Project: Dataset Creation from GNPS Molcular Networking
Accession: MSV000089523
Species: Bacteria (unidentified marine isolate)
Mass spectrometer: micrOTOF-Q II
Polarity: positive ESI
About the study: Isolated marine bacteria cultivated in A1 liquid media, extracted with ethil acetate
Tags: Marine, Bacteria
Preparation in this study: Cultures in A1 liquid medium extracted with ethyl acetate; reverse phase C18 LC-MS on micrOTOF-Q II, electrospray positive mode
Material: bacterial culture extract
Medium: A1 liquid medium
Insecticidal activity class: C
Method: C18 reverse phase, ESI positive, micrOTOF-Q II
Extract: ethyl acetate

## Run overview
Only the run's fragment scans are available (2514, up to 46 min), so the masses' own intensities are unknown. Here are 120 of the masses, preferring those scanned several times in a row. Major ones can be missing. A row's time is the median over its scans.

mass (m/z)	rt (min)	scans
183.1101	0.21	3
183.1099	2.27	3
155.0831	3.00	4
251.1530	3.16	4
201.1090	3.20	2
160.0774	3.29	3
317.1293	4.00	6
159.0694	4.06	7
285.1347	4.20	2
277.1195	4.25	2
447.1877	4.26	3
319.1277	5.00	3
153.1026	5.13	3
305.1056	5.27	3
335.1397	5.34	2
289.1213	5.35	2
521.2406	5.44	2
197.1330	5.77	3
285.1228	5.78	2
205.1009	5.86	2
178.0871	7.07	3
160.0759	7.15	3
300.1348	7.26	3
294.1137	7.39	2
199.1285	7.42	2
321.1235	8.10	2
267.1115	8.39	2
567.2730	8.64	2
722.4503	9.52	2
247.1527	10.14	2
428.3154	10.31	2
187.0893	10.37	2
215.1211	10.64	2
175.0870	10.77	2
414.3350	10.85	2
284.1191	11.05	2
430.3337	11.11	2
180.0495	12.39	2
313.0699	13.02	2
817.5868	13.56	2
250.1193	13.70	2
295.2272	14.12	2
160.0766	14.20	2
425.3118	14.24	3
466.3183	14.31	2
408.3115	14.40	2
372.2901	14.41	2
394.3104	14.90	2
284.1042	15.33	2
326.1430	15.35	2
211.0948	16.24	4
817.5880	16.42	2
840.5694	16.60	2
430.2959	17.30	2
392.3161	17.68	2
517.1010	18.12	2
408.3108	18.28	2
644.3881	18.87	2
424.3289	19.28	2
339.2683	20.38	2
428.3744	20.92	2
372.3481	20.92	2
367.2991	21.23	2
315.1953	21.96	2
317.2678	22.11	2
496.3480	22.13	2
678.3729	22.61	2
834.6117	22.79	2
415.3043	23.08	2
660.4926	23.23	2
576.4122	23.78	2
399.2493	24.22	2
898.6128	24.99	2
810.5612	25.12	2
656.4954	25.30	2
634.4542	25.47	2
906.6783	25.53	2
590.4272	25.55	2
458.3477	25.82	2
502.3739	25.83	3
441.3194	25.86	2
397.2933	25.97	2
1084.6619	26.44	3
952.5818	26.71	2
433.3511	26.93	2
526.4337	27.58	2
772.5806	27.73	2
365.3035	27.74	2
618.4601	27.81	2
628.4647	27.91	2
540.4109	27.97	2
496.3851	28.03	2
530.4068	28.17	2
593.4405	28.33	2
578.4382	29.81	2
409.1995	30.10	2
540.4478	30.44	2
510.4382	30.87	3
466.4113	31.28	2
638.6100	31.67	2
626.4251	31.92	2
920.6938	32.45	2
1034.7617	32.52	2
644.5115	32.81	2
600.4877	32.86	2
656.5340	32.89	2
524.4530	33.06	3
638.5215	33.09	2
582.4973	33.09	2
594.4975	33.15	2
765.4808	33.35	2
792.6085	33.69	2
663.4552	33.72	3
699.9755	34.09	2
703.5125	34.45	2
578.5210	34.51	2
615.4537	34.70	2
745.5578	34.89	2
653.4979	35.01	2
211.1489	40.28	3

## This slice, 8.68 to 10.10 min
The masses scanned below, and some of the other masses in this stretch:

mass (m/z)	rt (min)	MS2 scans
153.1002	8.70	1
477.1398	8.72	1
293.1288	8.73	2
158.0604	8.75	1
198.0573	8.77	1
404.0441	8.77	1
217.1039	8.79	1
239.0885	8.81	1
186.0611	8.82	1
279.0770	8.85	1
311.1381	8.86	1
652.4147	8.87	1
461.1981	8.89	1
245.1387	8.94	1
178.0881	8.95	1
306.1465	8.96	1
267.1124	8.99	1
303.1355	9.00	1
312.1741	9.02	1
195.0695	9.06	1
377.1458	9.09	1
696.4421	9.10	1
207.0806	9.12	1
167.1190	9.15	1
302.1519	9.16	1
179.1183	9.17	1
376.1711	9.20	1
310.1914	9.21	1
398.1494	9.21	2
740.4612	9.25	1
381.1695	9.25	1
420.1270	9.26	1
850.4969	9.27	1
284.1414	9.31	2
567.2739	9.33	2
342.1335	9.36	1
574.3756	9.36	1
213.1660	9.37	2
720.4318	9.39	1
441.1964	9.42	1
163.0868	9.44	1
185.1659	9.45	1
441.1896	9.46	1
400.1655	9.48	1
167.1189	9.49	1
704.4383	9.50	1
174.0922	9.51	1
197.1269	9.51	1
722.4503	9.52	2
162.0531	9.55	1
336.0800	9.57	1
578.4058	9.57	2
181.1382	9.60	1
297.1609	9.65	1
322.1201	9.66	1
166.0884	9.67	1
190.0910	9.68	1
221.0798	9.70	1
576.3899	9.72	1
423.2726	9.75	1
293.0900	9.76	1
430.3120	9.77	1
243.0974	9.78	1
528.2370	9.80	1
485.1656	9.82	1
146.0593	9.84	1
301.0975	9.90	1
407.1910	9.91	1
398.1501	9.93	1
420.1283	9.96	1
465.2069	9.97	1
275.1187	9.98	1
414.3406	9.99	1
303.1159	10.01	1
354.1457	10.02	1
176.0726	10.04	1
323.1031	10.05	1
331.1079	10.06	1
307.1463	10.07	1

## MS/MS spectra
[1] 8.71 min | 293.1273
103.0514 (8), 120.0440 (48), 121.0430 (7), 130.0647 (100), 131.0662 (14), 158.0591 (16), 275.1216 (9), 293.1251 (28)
C18H17N2O2+; most likely C18H16N2O2 as [M+H]+. No structure assigned.
Fragment ions: 293.1251 = C18H17N2O2+ (precursor); 158.0591 = C10H8NO+; 130.0647 = C9H8N+; 120.0440 = C7H6NO+

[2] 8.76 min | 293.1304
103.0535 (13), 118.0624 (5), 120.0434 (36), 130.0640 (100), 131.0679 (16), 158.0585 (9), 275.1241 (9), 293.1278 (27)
C18H17N2O2+; most likely C18H16N2O2 as [M+H]+. No structure assigned.
Fragment ions: 293.1278 = C18H17N2O2+ (precursor); 158.0585 = C10H8NO+; 130.0640 = C9H8N+; 120.0434 = C7H6NO+; 103.0535 = C8H7+

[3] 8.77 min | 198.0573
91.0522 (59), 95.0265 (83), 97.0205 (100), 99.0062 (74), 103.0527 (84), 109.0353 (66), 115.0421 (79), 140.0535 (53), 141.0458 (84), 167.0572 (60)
No confident formula. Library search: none.

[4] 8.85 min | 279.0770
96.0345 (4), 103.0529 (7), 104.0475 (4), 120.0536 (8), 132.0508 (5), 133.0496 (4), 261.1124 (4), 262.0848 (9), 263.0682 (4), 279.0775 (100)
No confident formula. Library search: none.

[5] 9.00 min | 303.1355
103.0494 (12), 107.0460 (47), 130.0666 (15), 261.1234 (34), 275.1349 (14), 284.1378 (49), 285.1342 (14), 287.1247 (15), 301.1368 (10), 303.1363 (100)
Mass differences fit C2H2O to 261.1234. No confident formula. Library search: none.

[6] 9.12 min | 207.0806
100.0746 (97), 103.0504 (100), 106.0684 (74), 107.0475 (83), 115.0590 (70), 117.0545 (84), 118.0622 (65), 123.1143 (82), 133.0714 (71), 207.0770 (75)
Low-mass fragments fit 117.0545 C5H9O3+. Candidate ion formulas, none certain: C7H15N2O3S+ 0.20. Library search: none.

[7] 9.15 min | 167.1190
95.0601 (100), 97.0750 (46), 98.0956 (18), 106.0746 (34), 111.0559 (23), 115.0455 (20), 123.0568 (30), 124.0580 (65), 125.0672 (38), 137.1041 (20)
C9H15N2O+; most likely C9H14N2O as [M+H]+. No structure assigned. Some main peaks are unassigned, so the spectrum may be mixed.

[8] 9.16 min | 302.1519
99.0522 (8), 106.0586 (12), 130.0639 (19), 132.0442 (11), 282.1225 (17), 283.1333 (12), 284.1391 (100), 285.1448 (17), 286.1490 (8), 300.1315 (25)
Best ion formula, uncertain: C16H20N3O3+.
Fragment ions: 284.1391 = C16H18N3O2+; 132.0442 = C8H6NO+; 130.0639 = C9H8N+

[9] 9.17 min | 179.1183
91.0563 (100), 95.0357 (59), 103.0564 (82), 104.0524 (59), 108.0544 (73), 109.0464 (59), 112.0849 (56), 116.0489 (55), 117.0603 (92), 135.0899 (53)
No confident formula. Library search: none.

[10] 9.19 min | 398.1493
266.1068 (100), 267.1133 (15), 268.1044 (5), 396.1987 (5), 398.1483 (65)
C16H24N5O5S+; most likely C16H23N5O5S as [M+H]+. No structure assigned.
Fragment ions: 398.1483 = C16H24N5O5S+ (precursor); 266.1068 = C11H16N5OS+
Possible structures for C16H23N5O5S [M+H]+ (probability): 2-Methylthioribosyl-trans-zeatin, CSc1nc(NCC=C(C)CO)c2ncn(C3OC(CO)C(O)C3O)c2n1 0.15; CSc1nc(NC(O)C=C(C)C)c2ncn(C3OC(CO)C(O)C3O)c2n1 0.11; none of these 0.74

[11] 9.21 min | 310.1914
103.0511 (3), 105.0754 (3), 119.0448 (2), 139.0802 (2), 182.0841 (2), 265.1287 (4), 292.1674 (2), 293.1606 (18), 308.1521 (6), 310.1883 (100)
Mass differences fit NH3 to 293.1606. No confident formula. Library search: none.

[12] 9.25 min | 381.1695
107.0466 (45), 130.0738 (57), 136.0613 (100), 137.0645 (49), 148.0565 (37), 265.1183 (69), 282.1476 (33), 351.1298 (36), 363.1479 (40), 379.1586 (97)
No confident formula. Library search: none.

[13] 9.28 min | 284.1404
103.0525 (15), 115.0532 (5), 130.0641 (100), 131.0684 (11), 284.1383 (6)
[M+H]+ of C16H17N3O2; a weak lead is cyclo(L-Trp-L-Pro), O=C1NC(Cc2c[nH]c3ccccc23)C(=O)N2CCCC12 or something close to it.
Fragment ions: 284.1383 = C16H18N3O2+ (precursor); 130.0641 = C9H8N+; 115.0532 = C9H7+; 103.0525 = C8H7+
Possible structures for C16H17N3O2 [M+H]+ (probability): cyclo(L-Trp-L-Pro), O=C1NC(Cc2c[nH]c3ccccc23)C(=O)N2CCCC12 0.40; none of these 0.60

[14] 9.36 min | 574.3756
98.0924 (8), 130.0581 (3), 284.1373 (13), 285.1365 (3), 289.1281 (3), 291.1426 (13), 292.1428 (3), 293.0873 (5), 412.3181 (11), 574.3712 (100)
C33H52NO7+; most likely C33H51NO7 as [M+H]+. No structure assigned. A better scan would help confirm this.
Fragment ions: 574.3712 = C33H52NO7+ (precursor); 412.3181 = C27H42NO2+; 291.1426 = C13H23O7+; 289.1281 = C13H21O7+

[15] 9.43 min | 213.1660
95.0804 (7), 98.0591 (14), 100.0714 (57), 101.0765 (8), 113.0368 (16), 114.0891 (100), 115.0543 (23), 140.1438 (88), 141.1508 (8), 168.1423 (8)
No confident formula. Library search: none.

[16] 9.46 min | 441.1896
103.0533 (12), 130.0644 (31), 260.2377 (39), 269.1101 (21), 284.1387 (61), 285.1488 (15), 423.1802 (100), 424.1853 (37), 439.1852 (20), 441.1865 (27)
Best ion formula, uncertain: C18H29N6O5S+. Another ion of the same compound would help confirm this.
Fragment ions: 441.1865 = C18H29N6O5S+ (precursor); 423.1802 = C18H27N6O4S+; 130.0644 = C9H8N+; 103.0533 = C8H7+

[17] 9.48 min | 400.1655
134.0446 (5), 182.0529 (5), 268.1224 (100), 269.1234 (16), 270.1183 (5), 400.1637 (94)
C16H26N5O5S+; most likely C16H25N5O5S as [M+H]+. No structure assigned.
Fragment ions: 400.1637 = C16H26N5O5S+ (precursor); 270.1183 = C10H16N5O4+; 268.1224 = C11H18N5OS+
Possible structures for C16H25N5O5S [M+H]+ (probability): CSc1nc(NCCC(C)CO)c2ncn(C3OC(CO)C(O)C3O)c2n1 0.46; none of these 0.54

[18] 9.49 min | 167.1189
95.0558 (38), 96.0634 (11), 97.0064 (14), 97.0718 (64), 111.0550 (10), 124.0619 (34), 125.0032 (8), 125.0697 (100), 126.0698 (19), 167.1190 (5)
Mass differences fit C3H6 to 125.0697. Low-mass fragments fit 111.0550 C5H7N2O+. No confident formula. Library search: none.

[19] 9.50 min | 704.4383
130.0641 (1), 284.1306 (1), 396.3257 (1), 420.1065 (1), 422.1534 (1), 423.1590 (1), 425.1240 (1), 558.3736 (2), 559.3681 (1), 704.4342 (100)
Best ion formula, uncertain: C39H62NO10+. A better scan would help confirm this.
Fragment ions: 704.4342 = C39H62NO10+ (precursor); 396.3257 = C27H42NO+; 284.1306 = C10H22NO8+; 130.0641 = C9H8N+

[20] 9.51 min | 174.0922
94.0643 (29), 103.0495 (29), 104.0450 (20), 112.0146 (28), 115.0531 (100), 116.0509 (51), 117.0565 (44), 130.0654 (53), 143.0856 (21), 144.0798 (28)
C11H12NO+; most likely C11H11NO as [M+H]+. No structure assigned.
Fragment ions: 144.0798 = C10H10N+; 130.0654 = C9H8N+; 115.0531 = C9H7+; 94.0643 = C6H8N+

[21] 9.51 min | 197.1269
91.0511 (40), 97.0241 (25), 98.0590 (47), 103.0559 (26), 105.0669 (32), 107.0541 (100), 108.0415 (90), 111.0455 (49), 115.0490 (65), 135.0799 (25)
Low-mass fragments fit 115.0490 C4H7N2O2+. No confident formula. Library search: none.

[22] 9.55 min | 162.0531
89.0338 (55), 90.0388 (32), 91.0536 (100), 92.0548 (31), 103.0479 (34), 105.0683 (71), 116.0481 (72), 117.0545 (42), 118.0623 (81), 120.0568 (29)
Best ion formula, uncertain: C7H9NNaO2+.

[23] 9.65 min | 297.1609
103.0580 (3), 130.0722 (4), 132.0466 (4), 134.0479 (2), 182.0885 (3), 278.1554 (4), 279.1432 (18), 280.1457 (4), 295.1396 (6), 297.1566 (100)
C18H21N2O2+; most likely C18H20N2O2 as [M+H]+. No structure assigned.

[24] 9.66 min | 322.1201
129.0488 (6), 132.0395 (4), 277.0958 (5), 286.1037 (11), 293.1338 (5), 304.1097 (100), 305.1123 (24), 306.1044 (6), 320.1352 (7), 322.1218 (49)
C18H16N3O3+; most likely C18H15N3O3 as [M+H]+. No structure assigned.

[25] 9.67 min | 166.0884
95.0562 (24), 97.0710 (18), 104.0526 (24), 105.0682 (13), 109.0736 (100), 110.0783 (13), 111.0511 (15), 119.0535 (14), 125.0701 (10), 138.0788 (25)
Best ion formula, uncertain: C9H12NO2+. The call may need more than this one scan. Some main peaks are unassigned, so the spectrum may be mixed.

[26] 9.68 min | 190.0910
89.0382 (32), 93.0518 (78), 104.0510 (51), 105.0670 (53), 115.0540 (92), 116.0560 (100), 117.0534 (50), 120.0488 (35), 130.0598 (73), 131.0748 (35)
No confident formula. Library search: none.

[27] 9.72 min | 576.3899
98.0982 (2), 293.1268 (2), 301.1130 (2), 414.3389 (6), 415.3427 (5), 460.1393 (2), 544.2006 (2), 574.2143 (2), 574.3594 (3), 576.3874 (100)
Best ion formula, uncertain: C33H54NO7+. A better scan would help confirm this.

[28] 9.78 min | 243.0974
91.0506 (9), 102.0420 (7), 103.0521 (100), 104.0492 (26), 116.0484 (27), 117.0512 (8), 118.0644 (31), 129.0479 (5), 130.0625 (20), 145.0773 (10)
Low-mass fragments fit 104.0492 C7H6N+. No confident formula. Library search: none.

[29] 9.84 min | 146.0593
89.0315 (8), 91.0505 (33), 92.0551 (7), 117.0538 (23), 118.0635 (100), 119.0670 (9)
Mass differences fit CO to 118.0635. No confident formula. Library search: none.

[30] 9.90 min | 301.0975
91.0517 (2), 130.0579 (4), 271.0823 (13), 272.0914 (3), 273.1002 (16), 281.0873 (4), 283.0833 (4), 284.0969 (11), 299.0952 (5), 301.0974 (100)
Mass differences fit H2O to 283.0833, HF to 281.0873, CO to 273.1002. No confident formula. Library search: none.

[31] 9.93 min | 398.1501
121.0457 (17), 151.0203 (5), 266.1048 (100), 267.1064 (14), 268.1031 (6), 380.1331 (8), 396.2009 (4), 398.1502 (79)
C16H24N5O5S+; most likely C16H23N5O5S as [M+H]+. No structure assigned.
Fragment ions: 398.1502 = C16H24N5O5S+ (precursor); 268.1031 = C10H14N5O4+; 151.0203 = C8H7OS+
Possible structures for C16H23N5O5S [M+H]+ (probability): 2-Methylthioribosyl-trans-zeatin, CSc1nc(NCC=C(C)CO)c2ncn(C3OC(CO)C(O)C3O)c2n1 0.15; CSc1nc(NC(O)C=C(C)C)c2ncn(C3OC(CO)C(O)C3O)c2n1 0.11; none of these 0.74

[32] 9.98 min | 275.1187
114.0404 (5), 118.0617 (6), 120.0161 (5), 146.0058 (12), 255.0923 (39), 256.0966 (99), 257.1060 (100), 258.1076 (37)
C18H15N2O+; most likely C18H14N2O as [M+H]+. No structure assigned.
Fragment ions: 257.1060 = C18H13N2+

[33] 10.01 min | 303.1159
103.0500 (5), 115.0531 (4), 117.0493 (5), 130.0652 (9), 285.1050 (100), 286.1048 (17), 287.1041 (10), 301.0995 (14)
Low-mass fragments fit 130.0652 C9H8N+. Candidate ion formulas, none certain: C16H19N2O2S+ 0.12. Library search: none.

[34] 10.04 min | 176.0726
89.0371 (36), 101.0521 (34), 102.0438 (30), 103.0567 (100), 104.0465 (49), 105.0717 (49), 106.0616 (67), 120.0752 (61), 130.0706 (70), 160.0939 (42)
Best ion formula, uncertain: C10H10NO2+. Some main peaks are unassigned, so the spectrum may be mixed.

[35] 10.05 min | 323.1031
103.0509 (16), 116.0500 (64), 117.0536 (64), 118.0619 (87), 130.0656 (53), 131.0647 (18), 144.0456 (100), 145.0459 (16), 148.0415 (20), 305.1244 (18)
Low-mass fragments fit 130.0656 C9H8N+, 117.0536 C5H9O3+, 116.0500 C8H6N+. Often a marker: 130.0656 (indole methylene); isomers are possible. No confident formula. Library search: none.

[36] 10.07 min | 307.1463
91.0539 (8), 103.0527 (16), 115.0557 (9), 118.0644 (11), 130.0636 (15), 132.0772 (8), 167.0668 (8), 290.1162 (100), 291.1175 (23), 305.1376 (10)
C19H19N2O2+; most likely C19H18N2O2 as [M+H]+. No structure assigned.
Fragment ions: 290.1162 = C19H16NO2+; 130.0636 = C9H8N+; 118.0644 = C8H8N+; 103.0527 = C8H7+; 91.0539 = C7H7+

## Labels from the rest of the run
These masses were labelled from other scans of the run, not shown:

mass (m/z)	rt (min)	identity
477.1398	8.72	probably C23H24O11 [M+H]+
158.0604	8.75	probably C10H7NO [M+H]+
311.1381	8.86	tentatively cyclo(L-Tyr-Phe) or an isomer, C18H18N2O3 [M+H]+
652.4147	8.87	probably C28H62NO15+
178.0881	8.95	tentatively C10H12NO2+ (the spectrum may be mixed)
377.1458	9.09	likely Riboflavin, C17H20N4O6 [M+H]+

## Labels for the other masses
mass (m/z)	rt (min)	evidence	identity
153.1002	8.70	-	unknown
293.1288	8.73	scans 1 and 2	probably C18H16N2O2 [M+H]+
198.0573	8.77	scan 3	unknown
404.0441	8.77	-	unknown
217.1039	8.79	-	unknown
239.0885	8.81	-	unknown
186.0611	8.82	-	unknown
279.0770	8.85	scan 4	unknown
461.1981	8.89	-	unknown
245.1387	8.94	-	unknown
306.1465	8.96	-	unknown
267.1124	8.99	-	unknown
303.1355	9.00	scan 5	unknown
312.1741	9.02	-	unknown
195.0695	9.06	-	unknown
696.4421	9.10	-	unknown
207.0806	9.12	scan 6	unknown
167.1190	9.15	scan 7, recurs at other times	probably C9H14N2O [M+H]+ (the spectrum may be mixed) (perhaps background, or a peak's tail)
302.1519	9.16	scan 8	tentatively C16H20N3O3+
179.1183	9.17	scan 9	unknown
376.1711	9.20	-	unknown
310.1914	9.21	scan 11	unknown
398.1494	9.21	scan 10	probably C16H23N5O5S [M+H]+
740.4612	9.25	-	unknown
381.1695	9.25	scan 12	unknown
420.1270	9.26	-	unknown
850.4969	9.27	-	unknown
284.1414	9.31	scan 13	tentatively cyclo(L-Trp-L-Pro) or an isomer, C16H17N3O2 [M+H]+
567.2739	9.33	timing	probably [2M+H]+ of the molecule that gives 284.1414 (tentatively cyclo(L-Trp-L-Pro) or an isomer)
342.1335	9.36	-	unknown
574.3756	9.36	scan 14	probably C33H51NO7 [M+H]+
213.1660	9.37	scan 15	unknown
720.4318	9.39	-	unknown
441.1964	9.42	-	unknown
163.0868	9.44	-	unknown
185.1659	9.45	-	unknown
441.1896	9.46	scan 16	tentatively C18H29N6O5S+
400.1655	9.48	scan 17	probably C16H25N5O5S [M+H]+
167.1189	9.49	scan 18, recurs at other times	unknown (perhaps background, or a peak's tail)
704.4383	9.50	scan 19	tentatively C39H62NO10+
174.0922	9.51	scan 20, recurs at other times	probably C11H11NO [M+H]+ (perhaps background, or a peak's tail)
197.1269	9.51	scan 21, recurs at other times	unknown (perhaps background, or a peak's tail)
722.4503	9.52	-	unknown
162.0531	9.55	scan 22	tentatively C7H9NNaO2+
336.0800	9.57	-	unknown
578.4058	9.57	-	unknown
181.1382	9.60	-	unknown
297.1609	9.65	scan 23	probably C18H20N2O2 [M+H]+
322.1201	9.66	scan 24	probably C18H15N3O3 [M+H]+
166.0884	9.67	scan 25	tentatively C9H12NO2+ (the spectrum may be mixed)
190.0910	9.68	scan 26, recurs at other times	unknown (perhaps background, or a peak's tail)
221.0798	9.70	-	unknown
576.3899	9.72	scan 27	tentatively C33H54NO7+
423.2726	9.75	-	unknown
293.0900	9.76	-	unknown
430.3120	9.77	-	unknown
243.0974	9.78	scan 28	unknown
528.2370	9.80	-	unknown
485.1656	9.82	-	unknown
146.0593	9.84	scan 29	unknown
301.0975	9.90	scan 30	unknown
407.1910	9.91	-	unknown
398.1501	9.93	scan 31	probably C16H23N5O5S [M+H]+
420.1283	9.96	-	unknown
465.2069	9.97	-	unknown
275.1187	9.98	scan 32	probably C18H14N2O [M+H]+
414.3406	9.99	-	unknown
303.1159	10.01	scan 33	unknown
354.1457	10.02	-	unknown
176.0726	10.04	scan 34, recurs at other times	tentatively C10H10NO2+ (the spectrum may be mixed) (perhaps background, or a peak's tail)
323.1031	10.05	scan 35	unknown
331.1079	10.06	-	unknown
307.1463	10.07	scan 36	probably C19H18N2O2 [M+H]+

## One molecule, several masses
- At 9.31 min, 2 masses probably come from one molecule, tentatively cyclo(L-Trp-L-Pro) or an isomer (C16H17N3O2): 284.1414 [M+H]+ and 567.2739 [2M+H]+.